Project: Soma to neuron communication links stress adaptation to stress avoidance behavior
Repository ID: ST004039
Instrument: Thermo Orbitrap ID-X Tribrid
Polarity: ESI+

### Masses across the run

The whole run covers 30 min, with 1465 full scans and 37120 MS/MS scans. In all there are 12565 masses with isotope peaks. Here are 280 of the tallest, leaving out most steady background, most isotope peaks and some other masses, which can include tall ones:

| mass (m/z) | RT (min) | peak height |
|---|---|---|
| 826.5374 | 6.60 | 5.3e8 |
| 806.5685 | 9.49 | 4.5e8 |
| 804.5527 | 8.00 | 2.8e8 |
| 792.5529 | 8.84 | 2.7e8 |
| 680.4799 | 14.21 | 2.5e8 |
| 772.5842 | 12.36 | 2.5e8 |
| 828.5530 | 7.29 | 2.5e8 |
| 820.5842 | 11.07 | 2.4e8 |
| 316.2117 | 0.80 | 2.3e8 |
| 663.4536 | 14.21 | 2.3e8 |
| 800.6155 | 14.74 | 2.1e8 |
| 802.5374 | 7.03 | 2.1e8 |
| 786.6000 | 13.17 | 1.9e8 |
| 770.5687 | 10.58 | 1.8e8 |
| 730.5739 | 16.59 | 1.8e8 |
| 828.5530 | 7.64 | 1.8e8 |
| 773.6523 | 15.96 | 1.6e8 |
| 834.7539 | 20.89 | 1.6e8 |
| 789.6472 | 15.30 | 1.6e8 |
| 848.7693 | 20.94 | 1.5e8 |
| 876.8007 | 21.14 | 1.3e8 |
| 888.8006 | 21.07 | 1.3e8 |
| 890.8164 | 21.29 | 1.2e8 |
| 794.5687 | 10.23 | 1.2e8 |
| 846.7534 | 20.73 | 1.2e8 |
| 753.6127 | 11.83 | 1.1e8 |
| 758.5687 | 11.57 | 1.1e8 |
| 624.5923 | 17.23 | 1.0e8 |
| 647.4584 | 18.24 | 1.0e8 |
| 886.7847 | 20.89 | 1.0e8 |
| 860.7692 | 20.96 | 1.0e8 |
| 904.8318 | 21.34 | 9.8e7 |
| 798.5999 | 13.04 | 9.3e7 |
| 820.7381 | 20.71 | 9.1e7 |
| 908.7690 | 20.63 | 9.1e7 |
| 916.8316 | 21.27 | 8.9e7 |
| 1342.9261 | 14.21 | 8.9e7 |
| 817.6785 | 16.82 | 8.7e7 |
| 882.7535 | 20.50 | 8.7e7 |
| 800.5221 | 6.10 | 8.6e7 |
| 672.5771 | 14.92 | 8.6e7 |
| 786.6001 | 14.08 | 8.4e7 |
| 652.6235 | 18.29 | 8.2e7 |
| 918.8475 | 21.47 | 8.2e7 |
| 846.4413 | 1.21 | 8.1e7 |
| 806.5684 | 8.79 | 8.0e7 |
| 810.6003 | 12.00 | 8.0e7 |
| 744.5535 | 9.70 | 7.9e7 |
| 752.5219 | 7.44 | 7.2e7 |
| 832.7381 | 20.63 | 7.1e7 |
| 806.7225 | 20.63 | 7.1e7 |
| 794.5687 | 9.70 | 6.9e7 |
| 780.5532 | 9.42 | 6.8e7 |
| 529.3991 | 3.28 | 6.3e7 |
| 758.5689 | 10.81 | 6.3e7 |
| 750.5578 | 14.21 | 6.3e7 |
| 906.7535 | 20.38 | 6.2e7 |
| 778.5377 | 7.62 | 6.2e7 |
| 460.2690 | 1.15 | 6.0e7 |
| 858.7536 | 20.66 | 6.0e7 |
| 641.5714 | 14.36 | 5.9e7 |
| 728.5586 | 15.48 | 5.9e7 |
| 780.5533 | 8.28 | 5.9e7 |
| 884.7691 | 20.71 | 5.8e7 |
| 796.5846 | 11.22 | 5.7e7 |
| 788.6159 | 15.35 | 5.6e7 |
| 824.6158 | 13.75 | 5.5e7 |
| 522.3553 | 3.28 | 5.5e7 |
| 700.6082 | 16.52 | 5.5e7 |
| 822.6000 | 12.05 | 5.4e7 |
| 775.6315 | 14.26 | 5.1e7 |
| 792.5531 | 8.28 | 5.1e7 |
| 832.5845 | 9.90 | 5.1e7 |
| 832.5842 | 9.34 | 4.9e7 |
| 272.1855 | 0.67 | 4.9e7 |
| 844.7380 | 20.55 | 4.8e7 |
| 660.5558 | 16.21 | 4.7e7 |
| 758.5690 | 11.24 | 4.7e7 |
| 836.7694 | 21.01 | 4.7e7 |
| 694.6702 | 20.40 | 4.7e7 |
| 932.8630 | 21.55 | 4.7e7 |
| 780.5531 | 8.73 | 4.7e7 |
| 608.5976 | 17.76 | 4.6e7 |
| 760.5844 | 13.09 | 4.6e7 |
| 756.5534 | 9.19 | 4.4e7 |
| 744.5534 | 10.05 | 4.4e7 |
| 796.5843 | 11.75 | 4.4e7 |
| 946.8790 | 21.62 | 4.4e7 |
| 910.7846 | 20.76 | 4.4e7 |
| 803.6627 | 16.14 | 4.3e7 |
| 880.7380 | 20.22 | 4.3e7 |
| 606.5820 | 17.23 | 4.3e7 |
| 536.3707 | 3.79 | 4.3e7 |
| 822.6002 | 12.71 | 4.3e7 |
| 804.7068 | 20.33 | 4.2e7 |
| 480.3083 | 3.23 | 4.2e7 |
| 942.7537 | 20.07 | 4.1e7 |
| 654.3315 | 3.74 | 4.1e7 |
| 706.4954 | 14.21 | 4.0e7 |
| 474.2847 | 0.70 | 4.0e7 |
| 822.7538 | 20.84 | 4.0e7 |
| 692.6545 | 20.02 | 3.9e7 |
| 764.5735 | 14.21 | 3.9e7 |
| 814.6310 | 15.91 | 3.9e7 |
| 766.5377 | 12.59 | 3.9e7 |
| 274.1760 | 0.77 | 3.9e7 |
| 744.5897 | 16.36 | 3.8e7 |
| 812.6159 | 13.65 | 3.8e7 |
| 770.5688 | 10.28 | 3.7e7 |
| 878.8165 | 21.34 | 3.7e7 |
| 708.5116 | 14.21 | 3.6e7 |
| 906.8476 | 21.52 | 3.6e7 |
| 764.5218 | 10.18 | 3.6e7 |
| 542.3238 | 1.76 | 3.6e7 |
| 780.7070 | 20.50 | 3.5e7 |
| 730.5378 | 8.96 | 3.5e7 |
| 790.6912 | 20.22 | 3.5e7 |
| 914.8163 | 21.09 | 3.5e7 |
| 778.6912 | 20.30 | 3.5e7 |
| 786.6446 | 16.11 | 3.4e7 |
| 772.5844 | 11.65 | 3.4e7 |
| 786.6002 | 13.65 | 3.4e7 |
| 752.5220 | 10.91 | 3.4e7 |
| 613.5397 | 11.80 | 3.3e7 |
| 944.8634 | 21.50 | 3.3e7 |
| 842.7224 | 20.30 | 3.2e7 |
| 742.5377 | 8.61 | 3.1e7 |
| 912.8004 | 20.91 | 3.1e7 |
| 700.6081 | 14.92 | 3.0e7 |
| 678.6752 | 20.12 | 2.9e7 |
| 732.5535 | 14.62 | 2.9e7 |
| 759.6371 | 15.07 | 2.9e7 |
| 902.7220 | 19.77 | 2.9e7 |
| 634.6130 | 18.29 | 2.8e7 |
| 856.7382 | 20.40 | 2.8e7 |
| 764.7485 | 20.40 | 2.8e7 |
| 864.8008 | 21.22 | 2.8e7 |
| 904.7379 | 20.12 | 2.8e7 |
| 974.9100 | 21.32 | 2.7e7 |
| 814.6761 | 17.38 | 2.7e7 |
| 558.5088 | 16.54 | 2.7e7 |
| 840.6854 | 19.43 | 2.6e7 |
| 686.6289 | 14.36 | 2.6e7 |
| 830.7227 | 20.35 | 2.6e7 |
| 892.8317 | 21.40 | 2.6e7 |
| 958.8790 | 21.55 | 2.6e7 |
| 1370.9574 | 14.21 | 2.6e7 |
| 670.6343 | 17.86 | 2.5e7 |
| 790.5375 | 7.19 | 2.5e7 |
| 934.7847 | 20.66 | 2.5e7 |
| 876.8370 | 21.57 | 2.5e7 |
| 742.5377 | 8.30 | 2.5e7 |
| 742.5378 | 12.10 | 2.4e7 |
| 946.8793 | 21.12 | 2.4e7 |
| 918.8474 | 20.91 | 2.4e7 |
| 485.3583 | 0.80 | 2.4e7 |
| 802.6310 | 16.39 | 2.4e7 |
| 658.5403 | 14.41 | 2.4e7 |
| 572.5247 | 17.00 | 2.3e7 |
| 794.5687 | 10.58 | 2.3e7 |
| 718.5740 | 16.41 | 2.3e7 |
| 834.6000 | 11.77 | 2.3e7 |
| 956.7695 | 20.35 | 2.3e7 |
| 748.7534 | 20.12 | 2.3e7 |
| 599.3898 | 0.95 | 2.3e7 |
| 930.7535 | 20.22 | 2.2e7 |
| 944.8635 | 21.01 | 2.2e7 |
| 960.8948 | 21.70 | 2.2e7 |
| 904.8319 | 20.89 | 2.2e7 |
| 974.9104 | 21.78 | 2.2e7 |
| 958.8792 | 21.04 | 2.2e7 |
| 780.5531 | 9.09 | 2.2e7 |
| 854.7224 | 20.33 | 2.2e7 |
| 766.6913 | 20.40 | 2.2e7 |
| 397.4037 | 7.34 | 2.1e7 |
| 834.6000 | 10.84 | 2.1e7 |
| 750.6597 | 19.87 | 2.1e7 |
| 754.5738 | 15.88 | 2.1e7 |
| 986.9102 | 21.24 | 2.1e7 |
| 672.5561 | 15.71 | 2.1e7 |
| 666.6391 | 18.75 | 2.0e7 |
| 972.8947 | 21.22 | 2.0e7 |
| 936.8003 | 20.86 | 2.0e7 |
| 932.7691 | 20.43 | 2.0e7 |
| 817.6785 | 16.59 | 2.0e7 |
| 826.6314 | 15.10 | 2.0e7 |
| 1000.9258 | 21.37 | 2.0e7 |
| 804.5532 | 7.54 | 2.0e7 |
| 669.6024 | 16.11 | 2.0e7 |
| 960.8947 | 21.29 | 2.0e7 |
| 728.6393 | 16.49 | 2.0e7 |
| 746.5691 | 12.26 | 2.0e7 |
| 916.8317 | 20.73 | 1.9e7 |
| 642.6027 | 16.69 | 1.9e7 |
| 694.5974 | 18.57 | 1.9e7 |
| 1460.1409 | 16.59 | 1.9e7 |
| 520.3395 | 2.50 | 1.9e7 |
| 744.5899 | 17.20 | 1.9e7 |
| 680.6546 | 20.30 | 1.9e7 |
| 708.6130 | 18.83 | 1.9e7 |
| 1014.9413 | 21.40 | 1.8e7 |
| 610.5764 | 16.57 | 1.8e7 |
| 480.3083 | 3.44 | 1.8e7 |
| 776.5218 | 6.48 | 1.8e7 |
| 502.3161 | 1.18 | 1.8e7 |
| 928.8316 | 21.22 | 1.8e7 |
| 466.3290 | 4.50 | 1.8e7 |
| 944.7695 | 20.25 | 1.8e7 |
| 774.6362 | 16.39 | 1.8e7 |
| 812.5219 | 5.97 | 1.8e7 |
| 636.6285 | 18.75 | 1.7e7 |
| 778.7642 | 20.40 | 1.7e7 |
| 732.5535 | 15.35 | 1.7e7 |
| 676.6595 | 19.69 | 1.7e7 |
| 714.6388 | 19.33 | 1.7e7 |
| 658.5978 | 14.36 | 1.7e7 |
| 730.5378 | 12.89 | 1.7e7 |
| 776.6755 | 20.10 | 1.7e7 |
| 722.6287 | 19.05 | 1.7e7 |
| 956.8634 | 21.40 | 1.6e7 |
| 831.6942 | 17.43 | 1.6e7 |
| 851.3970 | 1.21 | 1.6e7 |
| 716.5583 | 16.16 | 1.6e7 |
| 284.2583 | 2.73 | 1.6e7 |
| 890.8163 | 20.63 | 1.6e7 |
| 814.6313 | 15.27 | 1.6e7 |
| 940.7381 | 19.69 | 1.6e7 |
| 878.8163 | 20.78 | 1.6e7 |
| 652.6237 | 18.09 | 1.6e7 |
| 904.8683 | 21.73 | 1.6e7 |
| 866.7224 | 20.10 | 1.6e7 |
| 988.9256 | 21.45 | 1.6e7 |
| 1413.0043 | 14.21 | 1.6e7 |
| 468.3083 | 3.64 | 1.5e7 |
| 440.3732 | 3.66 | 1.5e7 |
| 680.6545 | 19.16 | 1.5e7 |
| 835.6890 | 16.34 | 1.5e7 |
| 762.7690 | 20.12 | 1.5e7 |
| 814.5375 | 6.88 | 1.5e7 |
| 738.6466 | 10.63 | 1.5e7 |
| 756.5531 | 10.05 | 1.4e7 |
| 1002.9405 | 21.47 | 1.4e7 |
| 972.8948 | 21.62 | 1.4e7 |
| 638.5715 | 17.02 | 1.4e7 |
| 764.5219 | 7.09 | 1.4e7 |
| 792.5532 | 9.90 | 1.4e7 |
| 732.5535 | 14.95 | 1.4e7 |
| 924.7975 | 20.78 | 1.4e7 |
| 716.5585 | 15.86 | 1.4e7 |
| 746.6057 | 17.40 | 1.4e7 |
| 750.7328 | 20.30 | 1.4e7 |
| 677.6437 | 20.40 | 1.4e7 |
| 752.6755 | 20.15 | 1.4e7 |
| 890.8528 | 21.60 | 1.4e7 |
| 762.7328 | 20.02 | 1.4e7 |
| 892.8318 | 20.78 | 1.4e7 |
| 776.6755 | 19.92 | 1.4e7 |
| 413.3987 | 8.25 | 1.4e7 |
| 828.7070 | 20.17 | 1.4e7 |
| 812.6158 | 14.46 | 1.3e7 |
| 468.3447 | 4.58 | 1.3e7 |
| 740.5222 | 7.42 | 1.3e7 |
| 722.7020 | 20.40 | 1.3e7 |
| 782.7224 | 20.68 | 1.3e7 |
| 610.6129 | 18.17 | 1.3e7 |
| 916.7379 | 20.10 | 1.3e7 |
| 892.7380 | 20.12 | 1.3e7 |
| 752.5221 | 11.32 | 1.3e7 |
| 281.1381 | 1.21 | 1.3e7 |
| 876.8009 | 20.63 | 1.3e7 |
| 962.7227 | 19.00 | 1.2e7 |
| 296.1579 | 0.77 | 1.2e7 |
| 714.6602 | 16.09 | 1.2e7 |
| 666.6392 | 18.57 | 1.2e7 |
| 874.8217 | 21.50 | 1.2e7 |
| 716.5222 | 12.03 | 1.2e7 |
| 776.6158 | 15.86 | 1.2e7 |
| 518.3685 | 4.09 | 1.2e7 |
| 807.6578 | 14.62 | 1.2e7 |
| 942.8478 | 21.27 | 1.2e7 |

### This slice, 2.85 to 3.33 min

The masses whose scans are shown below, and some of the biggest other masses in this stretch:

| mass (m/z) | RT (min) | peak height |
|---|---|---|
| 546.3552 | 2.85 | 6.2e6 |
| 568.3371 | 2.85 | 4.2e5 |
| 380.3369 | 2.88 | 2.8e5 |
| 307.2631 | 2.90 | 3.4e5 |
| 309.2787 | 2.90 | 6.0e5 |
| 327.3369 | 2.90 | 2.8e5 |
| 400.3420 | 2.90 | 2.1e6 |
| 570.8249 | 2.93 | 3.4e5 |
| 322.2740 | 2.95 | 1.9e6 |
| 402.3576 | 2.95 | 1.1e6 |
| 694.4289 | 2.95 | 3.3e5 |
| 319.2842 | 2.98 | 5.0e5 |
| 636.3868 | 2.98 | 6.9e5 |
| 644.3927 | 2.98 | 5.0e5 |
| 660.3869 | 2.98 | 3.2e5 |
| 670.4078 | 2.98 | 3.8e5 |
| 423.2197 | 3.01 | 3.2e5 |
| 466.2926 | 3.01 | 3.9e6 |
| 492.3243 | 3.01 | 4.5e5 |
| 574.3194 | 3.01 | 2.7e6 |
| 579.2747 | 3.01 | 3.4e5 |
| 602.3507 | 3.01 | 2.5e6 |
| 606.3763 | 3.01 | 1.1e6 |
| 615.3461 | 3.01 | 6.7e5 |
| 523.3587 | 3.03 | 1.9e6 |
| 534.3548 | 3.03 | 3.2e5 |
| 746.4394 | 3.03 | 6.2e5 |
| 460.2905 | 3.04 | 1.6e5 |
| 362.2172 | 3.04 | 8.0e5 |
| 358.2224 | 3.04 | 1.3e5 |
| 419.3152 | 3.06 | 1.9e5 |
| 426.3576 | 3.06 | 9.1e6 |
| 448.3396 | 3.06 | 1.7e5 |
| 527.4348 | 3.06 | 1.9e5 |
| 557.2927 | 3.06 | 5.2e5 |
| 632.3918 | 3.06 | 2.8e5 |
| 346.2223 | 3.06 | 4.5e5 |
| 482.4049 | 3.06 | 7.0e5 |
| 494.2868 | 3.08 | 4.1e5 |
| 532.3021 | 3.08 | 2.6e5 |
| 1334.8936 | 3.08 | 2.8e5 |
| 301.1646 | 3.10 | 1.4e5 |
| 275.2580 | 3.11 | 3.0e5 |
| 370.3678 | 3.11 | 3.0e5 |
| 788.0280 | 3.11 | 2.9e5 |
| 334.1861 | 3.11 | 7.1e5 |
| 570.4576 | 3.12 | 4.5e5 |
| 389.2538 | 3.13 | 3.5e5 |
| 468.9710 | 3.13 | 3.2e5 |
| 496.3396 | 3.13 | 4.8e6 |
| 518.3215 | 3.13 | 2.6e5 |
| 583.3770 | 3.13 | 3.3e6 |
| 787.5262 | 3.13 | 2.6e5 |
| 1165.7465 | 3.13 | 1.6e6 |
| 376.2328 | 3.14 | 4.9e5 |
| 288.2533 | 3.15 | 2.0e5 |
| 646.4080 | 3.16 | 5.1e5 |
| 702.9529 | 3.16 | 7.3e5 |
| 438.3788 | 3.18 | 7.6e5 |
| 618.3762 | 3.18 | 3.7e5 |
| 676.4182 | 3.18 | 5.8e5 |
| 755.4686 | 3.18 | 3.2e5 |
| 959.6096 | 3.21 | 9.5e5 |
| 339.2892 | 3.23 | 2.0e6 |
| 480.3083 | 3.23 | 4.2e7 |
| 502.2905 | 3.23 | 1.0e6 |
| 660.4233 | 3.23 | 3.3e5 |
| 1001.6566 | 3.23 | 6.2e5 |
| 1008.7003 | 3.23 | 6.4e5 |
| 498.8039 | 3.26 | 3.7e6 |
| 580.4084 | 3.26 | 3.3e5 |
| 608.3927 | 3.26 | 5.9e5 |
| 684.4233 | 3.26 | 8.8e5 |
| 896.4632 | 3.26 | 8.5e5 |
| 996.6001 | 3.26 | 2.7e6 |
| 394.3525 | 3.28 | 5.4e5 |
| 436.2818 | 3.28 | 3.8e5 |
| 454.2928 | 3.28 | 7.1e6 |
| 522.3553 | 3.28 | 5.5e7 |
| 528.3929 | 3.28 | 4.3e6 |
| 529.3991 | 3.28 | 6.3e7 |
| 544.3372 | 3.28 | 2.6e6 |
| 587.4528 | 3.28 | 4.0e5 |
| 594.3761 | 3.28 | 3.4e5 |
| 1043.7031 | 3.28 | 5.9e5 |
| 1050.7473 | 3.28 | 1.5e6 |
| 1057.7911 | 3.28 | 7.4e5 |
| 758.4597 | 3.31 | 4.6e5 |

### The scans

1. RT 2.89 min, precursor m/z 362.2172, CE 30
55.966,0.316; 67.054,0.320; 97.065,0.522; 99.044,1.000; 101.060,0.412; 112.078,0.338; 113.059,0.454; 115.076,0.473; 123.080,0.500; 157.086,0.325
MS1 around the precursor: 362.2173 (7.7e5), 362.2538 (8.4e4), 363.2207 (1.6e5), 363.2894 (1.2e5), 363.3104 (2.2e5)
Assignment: Composition C17H32NO7+; not identified further.
Peak formulas, by exact mass: 157.086 = C8H13O3+; 123.080 = C8H11O+; 115.076 = C6H11O2+; 113.059 = C6H9O2+; 101.060 = C5H9O2+; 99.044 = C5H7O2+; 97.065 = C6H9O+; 67.054 = C5H7+
Chance of each structure for C17H28O7 [M+NH4]+: [6-oxo-6-(2-prop-2-enoyloxyethoxy)hexyl] 6-hydroxyhexanoate, C=CC(=O)OCCOC(=O)CCCCCOC(=O)CCCCCO, p=0.11; C=CC(=O)OCCCOC(C1COC(C)(C)O1)C1COC(C)(C)O1, p=0.04; not listed, p=0.85

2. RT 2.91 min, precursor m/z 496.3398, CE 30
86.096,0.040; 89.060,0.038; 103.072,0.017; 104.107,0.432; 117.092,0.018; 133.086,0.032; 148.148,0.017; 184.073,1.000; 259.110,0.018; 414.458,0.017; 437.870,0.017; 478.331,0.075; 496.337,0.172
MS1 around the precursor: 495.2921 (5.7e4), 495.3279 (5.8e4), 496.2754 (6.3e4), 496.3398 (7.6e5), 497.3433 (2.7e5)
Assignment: Lipid: LPC 16:0 (C24H50NO7P, [M+H]+).
Peak formulas, by exact mass: 496.337 = C24H51NO7P+ (precursor); 184.073 = C5H15NO4P+; 104.107 = C5H14NO+; 86.096 = C5H12N+

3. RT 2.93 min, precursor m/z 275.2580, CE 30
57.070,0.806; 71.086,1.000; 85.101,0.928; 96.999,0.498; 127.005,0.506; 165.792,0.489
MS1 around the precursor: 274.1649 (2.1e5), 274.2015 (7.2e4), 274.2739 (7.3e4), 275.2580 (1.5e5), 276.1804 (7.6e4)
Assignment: Composition C16H35O3+; not identified further.
Peak formulas, by exact mass: 85.101 = C6H13+; 71.086 = C5H11+; 57.070 = C4H9+

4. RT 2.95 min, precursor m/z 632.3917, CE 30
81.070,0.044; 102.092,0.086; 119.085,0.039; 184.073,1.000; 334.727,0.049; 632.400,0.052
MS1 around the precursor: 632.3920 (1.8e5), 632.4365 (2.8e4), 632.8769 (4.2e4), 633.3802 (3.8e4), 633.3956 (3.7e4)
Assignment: Likely the lipid PS 26:1 (C32H60NO10P, [M+H-H2O]+). A better scan would help confirm this.
Peak formulas, by exact mass: 184.073 = C5H15NO4P+; 102.092 = C5H12NO+; 81.070 = C6H9+

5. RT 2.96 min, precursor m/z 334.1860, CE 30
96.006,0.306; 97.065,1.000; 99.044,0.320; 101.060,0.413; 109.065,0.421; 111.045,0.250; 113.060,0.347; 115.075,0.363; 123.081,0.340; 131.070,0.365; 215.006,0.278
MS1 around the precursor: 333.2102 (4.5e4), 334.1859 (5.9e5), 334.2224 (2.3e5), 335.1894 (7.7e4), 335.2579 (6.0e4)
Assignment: Likely formula C15H24O7 ([M+NH4]+, ion C15H28NO7+).
Peak formulas, by exact mass: 131.070 = C6H11O3+; 123.081 = C8H11O+; 115.075 = C6H11O2+; 113.060 = C6H9O2+; 109.065 = C7H9O+; 101.060 = C5H9O2+; 99.044 = C5H7O2+; 97.065 = C6H9O+

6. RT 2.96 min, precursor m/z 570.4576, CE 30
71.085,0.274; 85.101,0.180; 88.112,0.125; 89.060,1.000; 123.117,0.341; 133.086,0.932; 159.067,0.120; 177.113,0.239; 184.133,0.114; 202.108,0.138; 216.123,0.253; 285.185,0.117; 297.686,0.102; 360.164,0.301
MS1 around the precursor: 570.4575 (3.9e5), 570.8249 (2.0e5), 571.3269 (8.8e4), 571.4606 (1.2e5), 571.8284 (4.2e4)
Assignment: Composition C29H64NO9+; not identified further. A better scan would help confirm this.
Peak formulas, by exact mass: 285.185 = C19H25O2+; 216.123 = C10H18NO4+; 184.133 = C10H18NO2+; 177.113 = C8H17O4+; 159.067 = C10H9NO+•; 133.086 = C6H13O3+; 123.117 = C9H15+; 89.060 = C4H9O2+; 85.101 = C6H13+; 71.085 = C5H11+

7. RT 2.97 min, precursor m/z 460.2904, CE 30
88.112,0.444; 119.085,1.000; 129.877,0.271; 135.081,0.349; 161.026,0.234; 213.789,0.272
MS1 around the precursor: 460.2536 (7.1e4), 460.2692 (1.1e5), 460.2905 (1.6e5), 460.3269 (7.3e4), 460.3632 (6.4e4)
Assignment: Fragments with one fitting formula: 119.085 C9H11+, 88.112 C5H14N+. The spectrum may be mixed.

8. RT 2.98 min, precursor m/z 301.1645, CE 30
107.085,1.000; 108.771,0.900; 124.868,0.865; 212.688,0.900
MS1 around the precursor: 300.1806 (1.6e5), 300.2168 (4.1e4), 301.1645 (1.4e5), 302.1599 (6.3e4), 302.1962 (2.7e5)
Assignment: Composition C15H25O6+; not identified further. Another ion of the same compound would help confirm this. Much of the strong signal is not assigned to this ion.

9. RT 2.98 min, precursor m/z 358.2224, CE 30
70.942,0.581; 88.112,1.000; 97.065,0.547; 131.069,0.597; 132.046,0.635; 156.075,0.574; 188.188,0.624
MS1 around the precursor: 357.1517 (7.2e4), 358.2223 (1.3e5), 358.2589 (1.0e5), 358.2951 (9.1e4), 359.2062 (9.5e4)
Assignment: Tentative composition C18H32NO6+. Another ion of the same compound would help confirm this. Much of the strong signal is not assigned to this ion. The spectrum may be mixed.

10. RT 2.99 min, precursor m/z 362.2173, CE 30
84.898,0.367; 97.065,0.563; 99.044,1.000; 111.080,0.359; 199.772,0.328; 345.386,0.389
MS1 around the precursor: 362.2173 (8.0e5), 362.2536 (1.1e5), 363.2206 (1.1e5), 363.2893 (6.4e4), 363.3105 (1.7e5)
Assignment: Tentative composition C17H32NO7+.
Peak formulas, by exact mass: 111.080 = C7H11O+; 99.044 = C5H7O2+; 97.065 = C6H9O+
Chance of each structure for C17H28O7 [M+NH4]+: [6-oxo-6-(2-prop-2-enoyloxyethoxy)hexyl] 6-hydroxyhexanoate, C=CC(=O)OCCOC(=O)CCCCCOC(=O)CCCCCO, p=0.46; not listed, p=0.54

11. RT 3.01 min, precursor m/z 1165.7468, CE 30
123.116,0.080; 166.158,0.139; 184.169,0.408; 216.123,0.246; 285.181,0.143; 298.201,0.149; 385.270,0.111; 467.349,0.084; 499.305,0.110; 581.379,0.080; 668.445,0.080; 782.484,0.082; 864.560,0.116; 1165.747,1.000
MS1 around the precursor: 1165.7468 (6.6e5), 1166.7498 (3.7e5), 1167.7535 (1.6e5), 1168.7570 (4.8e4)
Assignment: Fragments with one fitting formula: 166.158 C11H20N+, 123.116 C9H15+.

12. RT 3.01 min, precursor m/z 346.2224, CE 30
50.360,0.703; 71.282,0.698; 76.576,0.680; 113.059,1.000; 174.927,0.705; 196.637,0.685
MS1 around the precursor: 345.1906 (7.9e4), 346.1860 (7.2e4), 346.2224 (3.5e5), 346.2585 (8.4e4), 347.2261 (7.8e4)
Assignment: Tentative composition C17H32NO6+. A better scan would help confirm this. Much of the strong signal is not assigned to this ion.

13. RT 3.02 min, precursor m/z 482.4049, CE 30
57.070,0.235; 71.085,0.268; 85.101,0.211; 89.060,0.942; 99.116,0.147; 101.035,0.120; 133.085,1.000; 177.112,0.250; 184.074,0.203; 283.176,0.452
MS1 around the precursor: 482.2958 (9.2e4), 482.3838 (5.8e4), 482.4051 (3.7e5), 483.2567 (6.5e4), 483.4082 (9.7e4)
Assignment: Likely formula C25H52O7 ([M+NH4]+, ion C25H56NO7+). Likely class: Organooxygen compounds.
Peak formulas, by exact mass: 99.116 = C7H15+; 85.101 = C6H13+; 71.085 = C5H11+; 57.070 = C4H9+
Chance of each structure for C25H52O7 [M+NH4]+: CCCCCCCCCCCCCOCCOCCOCCOCCOCCOCCO, p=0.28; CCCCCCCCCCCC(C)OCCOCCOCCOCCOCCOCCO (in silico), p=0.06; not listed, p=0.66

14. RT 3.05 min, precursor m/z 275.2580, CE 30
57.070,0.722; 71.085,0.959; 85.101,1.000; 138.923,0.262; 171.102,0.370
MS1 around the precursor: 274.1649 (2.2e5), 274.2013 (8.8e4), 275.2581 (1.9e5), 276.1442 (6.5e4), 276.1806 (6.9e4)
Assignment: Likely formula C16H34O3 ([M+H]+, ion C16H35O3+).
Peak formulas, by exact mass: 85.101 = C6H13+; 71.085 = C5H11+; 57.070 = C4H9+
Chance of each structure for C16H34O3 [M+H]+: 2-(2-dodecoxyethoxy)ethanol, CCCCCCCCCCCCOCCOCCO, p=0.16; not listed, p=0.84

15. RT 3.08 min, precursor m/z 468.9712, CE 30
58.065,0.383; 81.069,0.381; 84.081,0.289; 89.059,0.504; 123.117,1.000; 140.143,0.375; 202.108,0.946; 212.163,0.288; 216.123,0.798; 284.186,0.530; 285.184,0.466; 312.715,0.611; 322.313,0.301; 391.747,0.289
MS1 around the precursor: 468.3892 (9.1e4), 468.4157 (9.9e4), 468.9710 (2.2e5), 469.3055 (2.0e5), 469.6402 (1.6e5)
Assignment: Fragments with one fitting formula: 140.143 C9H18N+, 123.117 C9H15+, 89.059 C4H9O2+, 84.081 C5H10N+, 81.069 C6H9+, 58.065 C3H8N+. The spectrum may be mixed.

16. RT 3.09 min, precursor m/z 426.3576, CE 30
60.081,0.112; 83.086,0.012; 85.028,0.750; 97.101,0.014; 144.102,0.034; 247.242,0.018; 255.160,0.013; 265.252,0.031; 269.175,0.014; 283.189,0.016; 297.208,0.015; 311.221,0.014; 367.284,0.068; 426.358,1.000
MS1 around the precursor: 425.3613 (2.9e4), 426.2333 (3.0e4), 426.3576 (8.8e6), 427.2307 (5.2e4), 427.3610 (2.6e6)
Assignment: Composition C25H48NO4+; not identified further.
Peak formulas, by exact mass: 426.358 = C25H48NO4+ (precursor); 367.284 = C22H39O4+; 265.252 = C18H33O+; 144.102 = C7H14NO2+; 85.028 = C4H5O2+; 60.081 = C3H10N+

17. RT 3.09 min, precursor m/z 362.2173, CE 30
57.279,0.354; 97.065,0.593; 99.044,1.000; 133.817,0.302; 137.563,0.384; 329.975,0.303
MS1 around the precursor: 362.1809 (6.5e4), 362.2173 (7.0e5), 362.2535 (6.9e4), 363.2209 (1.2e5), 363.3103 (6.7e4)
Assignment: Composition C17H32NO7+; not identified further.
Peak formulas, by exact mass: 99.044 = C5H7O2+; 97.065 = C6H9O+
Chance of each structure for C17H28O7 [M+NH4]+: [6-oxo-6-(2-prop-2-enoyloxyethoxy)hexyl] 6-hydroxyhexanoate, C=CC(=O)OCCOC(=O)CCCCCOC(=O)CCCCCO, p=0.44; not listed, p=0.56

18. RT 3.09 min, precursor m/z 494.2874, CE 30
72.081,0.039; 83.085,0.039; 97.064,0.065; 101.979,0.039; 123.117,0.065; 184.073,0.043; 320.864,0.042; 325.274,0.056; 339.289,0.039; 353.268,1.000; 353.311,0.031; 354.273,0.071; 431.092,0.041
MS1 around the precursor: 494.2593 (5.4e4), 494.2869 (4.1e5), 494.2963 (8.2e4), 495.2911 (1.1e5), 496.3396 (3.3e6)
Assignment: Ranked ion formulas (unconfirmed): C23H45NO8P+ 0.84; C28H41NNaO5+ 0.08. The first would be C23H44NO8P as [M+H]+. If C23H45NO8P+: fragment formulas: 353.268 C21H37O4+, 325.274 C20H37O3+, 184.073 C5H15NO4P+, 123.117 C9H15+, 97.064 C6H9O+. Precursor loses C2H8NO4P to 353.268.

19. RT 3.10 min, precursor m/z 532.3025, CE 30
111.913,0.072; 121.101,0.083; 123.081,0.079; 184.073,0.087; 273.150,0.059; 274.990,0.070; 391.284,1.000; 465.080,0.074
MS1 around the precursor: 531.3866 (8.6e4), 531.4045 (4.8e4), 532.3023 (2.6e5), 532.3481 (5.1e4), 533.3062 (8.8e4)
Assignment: Tentative composition C26H47NO8P+.
Peak formulas, by exact mass: 391.284 = C24H39O4+; 184.073 = C5H15NO4P+; 123.081 = C8H11O+; 121.101 = C9H13+

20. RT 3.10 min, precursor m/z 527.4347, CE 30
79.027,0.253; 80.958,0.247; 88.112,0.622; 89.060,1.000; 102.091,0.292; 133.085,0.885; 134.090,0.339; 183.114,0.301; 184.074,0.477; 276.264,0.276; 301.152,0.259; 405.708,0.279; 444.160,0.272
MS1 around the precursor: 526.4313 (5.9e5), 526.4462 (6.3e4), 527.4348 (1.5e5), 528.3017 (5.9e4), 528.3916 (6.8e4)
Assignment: Fragments with one fitting formula: 133.085 C6H13O3+, 102.091 C5H12NO+, 89.060 C4H9O2+, 88.112 C5H14N+.

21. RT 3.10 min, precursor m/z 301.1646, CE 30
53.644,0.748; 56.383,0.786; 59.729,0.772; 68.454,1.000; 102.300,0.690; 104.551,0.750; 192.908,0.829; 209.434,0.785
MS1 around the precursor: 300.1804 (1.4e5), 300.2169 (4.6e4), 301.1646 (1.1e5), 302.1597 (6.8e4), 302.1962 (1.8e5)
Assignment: Tentative composition C15H25O6+. Another ion of the same compound would help confirm this. Much of the strong signal is not assigned to this ion.

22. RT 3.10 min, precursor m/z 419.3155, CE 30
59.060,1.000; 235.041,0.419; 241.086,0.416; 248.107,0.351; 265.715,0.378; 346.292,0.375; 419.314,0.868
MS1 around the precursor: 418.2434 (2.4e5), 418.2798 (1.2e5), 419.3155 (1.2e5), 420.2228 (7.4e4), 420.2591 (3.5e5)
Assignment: Tentative composition C26H43O4+. A better scan would help confirm this. Much of the strong signal is not assigned to this ion. The spectrum may be mixed.

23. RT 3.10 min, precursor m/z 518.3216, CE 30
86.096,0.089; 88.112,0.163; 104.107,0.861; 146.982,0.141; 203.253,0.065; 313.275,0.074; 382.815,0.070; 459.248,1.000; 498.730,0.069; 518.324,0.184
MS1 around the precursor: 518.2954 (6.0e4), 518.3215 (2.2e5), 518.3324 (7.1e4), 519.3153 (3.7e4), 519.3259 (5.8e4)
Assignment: Appears at about the same time as scan 2, and the two masses fit one molecule, C24H50NO7P, as [M+H]+ there and [M+Na]+ here. Lipid LPC 16:0 (C24H50NO7P, [M+Na]+), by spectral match. The spectrum gives chain length, not branching or attachment site.
Peak formulas, by exact mass: 518.324 = C24H50NNaO7P+ (precursor); 459.248 = C21H41NaO7P+; 146.982 = C2H5NaO4P+; 104.107 = C5H14NO+; 86.096 = C5H12N+

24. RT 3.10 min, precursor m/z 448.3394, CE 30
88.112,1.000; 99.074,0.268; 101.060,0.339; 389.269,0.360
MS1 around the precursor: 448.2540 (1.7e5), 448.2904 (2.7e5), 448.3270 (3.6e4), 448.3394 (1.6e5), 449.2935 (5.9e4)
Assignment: A weak lead: CAR 18:1, C25H47NO4, [M+Na]+. Another ion of the same compound would help confirm this. The spectrum may be mixed.
Peak formulas, by exact mass: 101.060 = C5H9O2+; 88.112 = C5H14N+

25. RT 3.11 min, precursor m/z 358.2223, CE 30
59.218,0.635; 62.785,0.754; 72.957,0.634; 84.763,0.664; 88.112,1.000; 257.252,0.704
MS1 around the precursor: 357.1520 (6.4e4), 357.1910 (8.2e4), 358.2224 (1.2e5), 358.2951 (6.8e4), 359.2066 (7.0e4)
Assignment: Tentative composition C18H32NO6+. Another ion of the same compound would help confirm this. Much of the strong signal is not assigned to this ion. The spectrum may be mixed.

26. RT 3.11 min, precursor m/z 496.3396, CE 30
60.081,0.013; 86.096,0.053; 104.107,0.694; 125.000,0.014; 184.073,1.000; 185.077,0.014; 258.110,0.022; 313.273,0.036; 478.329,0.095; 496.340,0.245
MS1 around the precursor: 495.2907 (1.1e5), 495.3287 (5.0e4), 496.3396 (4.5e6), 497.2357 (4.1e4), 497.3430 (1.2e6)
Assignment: Lipid: LPC 16:0 (C24H50NO7P, [M+H]+). Branching and the place of the chain on the backbone are not determined.
Peak formulas, by exact mass: 496.340 = C24H51NO7P+ (precursor); 478.329 = C24H49NO6P+; 184.073 = C5H15NO4P+; 104.107 = C5H14NO+; 86.096 = C5H12N+

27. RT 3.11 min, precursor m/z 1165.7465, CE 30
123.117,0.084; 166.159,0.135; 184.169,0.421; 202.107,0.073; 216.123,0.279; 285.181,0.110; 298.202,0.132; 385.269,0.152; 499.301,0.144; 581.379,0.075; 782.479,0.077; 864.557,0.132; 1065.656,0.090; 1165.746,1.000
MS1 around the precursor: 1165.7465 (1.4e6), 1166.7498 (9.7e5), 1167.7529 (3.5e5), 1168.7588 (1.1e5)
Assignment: Fragments with one fitting formula: 166.159 C11H20N+, 123.117 C9H15+.

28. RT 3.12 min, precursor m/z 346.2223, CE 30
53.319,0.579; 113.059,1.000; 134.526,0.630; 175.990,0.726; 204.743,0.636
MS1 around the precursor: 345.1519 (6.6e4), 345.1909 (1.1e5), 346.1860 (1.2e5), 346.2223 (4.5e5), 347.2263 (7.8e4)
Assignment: Tentative composition C17H32NO6+. A better scan would help confirm this. Much of the strong signal is not assigned to this ion.

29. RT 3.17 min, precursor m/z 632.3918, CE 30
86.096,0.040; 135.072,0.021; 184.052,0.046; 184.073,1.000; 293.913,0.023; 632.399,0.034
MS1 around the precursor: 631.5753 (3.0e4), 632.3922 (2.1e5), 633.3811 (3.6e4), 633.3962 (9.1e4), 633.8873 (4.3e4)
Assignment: Composition C32H59NO9P+; not identified further. A better scan would help confirm this.
Peak formulas, by exact mass: 184.073 = C5H15NO4P+

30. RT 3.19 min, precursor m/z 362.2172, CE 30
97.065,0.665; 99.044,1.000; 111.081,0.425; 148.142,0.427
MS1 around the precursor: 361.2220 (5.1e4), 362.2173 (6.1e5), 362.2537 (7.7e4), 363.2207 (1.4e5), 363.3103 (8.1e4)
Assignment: Tentative composition C17H32NO7+.
Peak formulas, by exact mass: 111.081 = C7H11O+; 99.044 = C5H7O2+; 97.065 = C6H9O+
Chance of each structure for C17H28O7 [M+NH4]+: [6-oxo-6-(2-prop-2-enoyloxyethoxy)hexyl] 6-hydroxyhexanoate, C=CC(=O)OCCOC(=O)CCCCCOC(=O)CCCCCO, p=0.44; Monic acid A, CC(=CC(=O)O)CC1OCC(CC2OC2C(C)C(C)O)C(O)C1O, p=0.05; not listed, p=0.51

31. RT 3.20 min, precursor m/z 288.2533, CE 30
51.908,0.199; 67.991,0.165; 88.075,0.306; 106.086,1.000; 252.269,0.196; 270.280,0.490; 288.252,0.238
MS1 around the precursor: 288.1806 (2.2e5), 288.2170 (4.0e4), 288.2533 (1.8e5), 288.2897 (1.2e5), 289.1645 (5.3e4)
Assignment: Likely formula C16H33NO3 ([M+H]+, ion C16H34NO3+). A better scan would help confirm this. The spectrum may be mixed.
Peak formulas, by exact mass: 288.252 = C16H34NO3+ (precursor); 106.086 = C4H12NO2+; 88.075 = C4H10NO+
Chance of each structure for C16H33NO3 [M+H]+: Lauryl diethanolamide, CCCCCCCCCCCC(=O)N(CCO)CCO, p=0.29; not listed, p=0.71

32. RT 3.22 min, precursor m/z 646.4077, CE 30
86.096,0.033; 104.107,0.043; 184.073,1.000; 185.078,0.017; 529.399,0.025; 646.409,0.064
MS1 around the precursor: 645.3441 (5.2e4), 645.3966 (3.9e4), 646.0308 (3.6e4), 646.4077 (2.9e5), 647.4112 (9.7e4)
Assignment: Tentative composition C33H61NO9P+.
Peak formulas, by exact mass: 646.409 = C33H61NO9P+ (precursor); 184.073 = C5H15NO4P+; 104.107 = C5H14NO+

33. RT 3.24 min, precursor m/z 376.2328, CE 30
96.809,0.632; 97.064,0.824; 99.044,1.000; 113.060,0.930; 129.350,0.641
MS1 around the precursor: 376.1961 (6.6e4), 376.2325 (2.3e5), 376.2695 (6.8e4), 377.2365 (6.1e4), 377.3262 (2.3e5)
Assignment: Composition C18H34NO7+; not identified further.
Peak formulas, by exact mass: 113.060 = C6H9O2+; 99.044 = C5H7O2+; 97.064 = C6H9O+

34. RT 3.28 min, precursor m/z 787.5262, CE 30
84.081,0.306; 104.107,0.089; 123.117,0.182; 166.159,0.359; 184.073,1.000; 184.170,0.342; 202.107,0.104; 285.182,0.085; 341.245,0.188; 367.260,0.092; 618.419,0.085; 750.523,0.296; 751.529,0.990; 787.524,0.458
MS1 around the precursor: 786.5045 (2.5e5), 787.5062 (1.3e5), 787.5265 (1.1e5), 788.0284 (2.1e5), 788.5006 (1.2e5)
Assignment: Fragments with one fitting formula: 166.159 C11H20N+, 84.081 C5H10N+. The spectrum may be mixed.

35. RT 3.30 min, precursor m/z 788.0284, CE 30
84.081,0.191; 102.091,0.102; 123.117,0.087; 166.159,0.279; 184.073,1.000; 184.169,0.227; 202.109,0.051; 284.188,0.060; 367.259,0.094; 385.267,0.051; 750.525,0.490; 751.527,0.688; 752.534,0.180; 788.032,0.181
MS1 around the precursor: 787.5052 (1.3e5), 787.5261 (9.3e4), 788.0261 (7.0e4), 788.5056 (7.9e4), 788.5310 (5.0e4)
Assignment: Fragments with one fitting formula: 166.159 C11H20N+, 123.117 C9H15+, 102.091 C5H12NO+, 84.081 C5H10N+. The spectrum may be mixed.

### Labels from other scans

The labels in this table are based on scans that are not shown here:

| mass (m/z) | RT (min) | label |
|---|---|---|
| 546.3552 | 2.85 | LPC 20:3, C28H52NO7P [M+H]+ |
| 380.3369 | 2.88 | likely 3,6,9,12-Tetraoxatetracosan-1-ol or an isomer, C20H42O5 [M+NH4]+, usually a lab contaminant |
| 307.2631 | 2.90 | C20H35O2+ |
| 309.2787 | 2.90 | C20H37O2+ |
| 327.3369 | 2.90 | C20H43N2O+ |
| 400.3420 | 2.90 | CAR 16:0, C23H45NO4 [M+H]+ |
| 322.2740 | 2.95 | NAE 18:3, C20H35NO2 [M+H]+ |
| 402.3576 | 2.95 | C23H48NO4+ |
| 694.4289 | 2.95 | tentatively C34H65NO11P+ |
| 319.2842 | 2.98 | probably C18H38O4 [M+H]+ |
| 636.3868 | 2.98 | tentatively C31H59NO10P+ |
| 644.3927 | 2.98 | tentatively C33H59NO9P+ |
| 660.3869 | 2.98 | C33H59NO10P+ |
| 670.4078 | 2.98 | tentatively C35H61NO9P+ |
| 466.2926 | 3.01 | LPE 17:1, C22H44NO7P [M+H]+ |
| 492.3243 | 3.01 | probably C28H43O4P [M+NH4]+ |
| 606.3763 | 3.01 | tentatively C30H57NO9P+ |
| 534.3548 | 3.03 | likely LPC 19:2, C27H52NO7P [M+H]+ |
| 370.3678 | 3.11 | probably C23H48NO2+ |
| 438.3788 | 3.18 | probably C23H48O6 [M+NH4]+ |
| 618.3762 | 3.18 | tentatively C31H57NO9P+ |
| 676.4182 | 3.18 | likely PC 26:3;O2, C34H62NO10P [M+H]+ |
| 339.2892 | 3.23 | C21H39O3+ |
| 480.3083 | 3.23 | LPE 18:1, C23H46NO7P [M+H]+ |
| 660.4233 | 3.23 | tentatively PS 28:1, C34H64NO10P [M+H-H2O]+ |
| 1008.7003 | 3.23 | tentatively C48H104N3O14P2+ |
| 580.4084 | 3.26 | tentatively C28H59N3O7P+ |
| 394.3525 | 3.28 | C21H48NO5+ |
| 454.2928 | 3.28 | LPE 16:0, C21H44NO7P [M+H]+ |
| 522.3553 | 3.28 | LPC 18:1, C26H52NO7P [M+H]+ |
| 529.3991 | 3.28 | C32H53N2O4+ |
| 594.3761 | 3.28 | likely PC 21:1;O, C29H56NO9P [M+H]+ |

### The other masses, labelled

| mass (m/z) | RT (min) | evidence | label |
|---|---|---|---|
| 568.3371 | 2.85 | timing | probably [M+Na]+ of the molecule that gives 546.3552 (LPC 20:3) |
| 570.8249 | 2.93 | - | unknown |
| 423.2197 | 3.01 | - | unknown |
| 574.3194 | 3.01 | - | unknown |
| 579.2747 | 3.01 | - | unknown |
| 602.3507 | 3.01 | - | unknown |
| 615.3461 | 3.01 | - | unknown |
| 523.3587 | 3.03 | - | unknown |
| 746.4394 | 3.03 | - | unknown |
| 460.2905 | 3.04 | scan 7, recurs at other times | unknown (perhaps background, or a peak's tail) |
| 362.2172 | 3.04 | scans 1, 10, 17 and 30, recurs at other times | C17H32NO7+ (perhaps background, or a peak's tail) |
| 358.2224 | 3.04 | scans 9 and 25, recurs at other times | tentatively C18H32NO6+ (the spectrum may be mixed) (perhaps background, or a peak's tail) |
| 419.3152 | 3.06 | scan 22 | tentatively C26H43O4+ (the spectrum may be mixed) |
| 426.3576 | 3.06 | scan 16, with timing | probably [M+H]+ of the molecule that gives 448.3396 (tentatively CAR 18:1) |
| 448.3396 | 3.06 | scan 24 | tentatively CAR 18:1, C25H47NO4 [M+Na]+ (the spectrum may be mixed) |
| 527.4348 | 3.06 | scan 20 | unknown |
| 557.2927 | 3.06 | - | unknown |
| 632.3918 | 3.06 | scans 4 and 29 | likely PS 26:1, C32H60NO10P [M+H-H2O]+ |
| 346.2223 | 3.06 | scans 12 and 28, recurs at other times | tentatively C17H32NO6+ (the spectrum may be mixed) (perhaps background, or a peak's tail) |
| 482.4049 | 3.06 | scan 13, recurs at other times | probably C25H52O7 [M+NH4]+ (perhaps background, or a peak's tail) |
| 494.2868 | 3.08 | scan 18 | unknown |
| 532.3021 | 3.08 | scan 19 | tentatively C26H47NO8P+ |
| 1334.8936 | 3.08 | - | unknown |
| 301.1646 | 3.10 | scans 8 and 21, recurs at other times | probably C15H25O6+ (the spectrum may be mixed) (perhaps background, or a peak's tail) |
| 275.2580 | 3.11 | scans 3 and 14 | probably C16H34O3 [M+H]+ |
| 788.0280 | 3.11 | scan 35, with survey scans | probably an isotope peak of 787.5262 |
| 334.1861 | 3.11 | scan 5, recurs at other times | probably C15H24O7 [M+NH4]+ (perhaps background, or a peak's tail) |
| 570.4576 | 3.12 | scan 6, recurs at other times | probably C29H64NO9+ (perhaps background, or a peak's tail) |
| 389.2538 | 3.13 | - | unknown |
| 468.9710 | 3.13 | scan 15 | unknown |
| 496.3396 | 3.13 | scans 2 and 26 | LPC 16:0, C24H50NO7P [M+H]+ |
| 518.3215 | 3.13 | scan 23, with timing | probably [M+Na]+ of the molecule that gives 496.3396 (LPC 16:0) |
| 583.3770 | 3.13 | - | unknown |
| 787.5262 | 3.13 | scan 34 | unknown |
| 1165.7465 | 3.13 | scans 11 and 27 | unknown |
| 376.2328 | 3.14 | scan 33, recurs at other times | C18H34NO7+ (perhaps background, or a peak's tail) |
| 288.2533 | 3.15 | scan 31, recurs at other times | probably C16H33NO3 [M+H]+ (the spectrum may be mixed) (perhaps background, or a peak's tail) |
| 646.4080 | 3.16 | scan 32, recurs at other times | tentatively C33H61NO9P+ (perhaps background, or a peak's tail) |
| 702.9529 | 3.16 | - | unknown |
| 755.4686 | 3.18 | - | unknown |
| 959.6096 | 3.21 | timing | probably [2M+H]+ of the molecule that gives 480.3083 (LPE 18:1) |
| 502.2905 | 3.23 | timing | probably [M+Na]+ of the molecule that gives 480.3083 (LPE 18:1) |
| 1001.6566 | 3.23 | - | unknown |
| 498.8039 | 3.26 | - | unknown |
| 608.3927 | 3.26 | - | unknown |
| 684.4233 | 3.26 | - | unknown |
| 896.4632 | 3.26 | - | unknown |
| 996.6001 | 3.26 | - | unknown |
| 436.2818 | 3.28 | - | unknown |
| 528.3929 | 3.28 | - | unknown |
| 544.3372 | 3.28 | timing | probably [M+Na]+ of the molecule that gives 522.3553 (LPC 18:1) |
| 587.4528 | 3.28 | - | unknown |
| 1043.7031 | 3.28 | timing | probably [2M+H]+ of the molecule that gives 522.3553 (LPC 18:1) |
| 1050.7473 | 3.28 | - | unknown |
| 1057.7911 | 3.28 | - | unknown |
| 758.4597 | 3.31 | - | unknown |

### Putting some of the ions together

- At 2.85 min, 2 masses probably come from one molecule, LPC 20:3 (C28H52NO7P): 546.3552 [M+H]+ and 568.3371 [M+Na]+.
- At 3.06 min, 2 masses probably come from one molecule, tentatively CAR 18:1 (C25H47NO4): 448.3396 [M+Na]+ and 426.3576 [M+H]+.
- At 3.13 min, 2 masses probably come from one molecule, LPC 16:0 (C24H50NO7P): 496.3396 [M+H]+ and 518.3215 [M+Na]+.
- At 3.23 min, 3 masses probably come from one molecule, LPE 18:1 (C23H46NO7P): 480.3083 [M+H]+, 502.2905 [M+Na]+ and 959.6096 [2M+H]+.
- At 3.28 min, 3 masses probably come from one molecule, LPC 18:1 (C26H52NO7P): 522.3553 [M+H]+, 544.3372 [M+Na]+ and 1043.7031 [2M+H]+.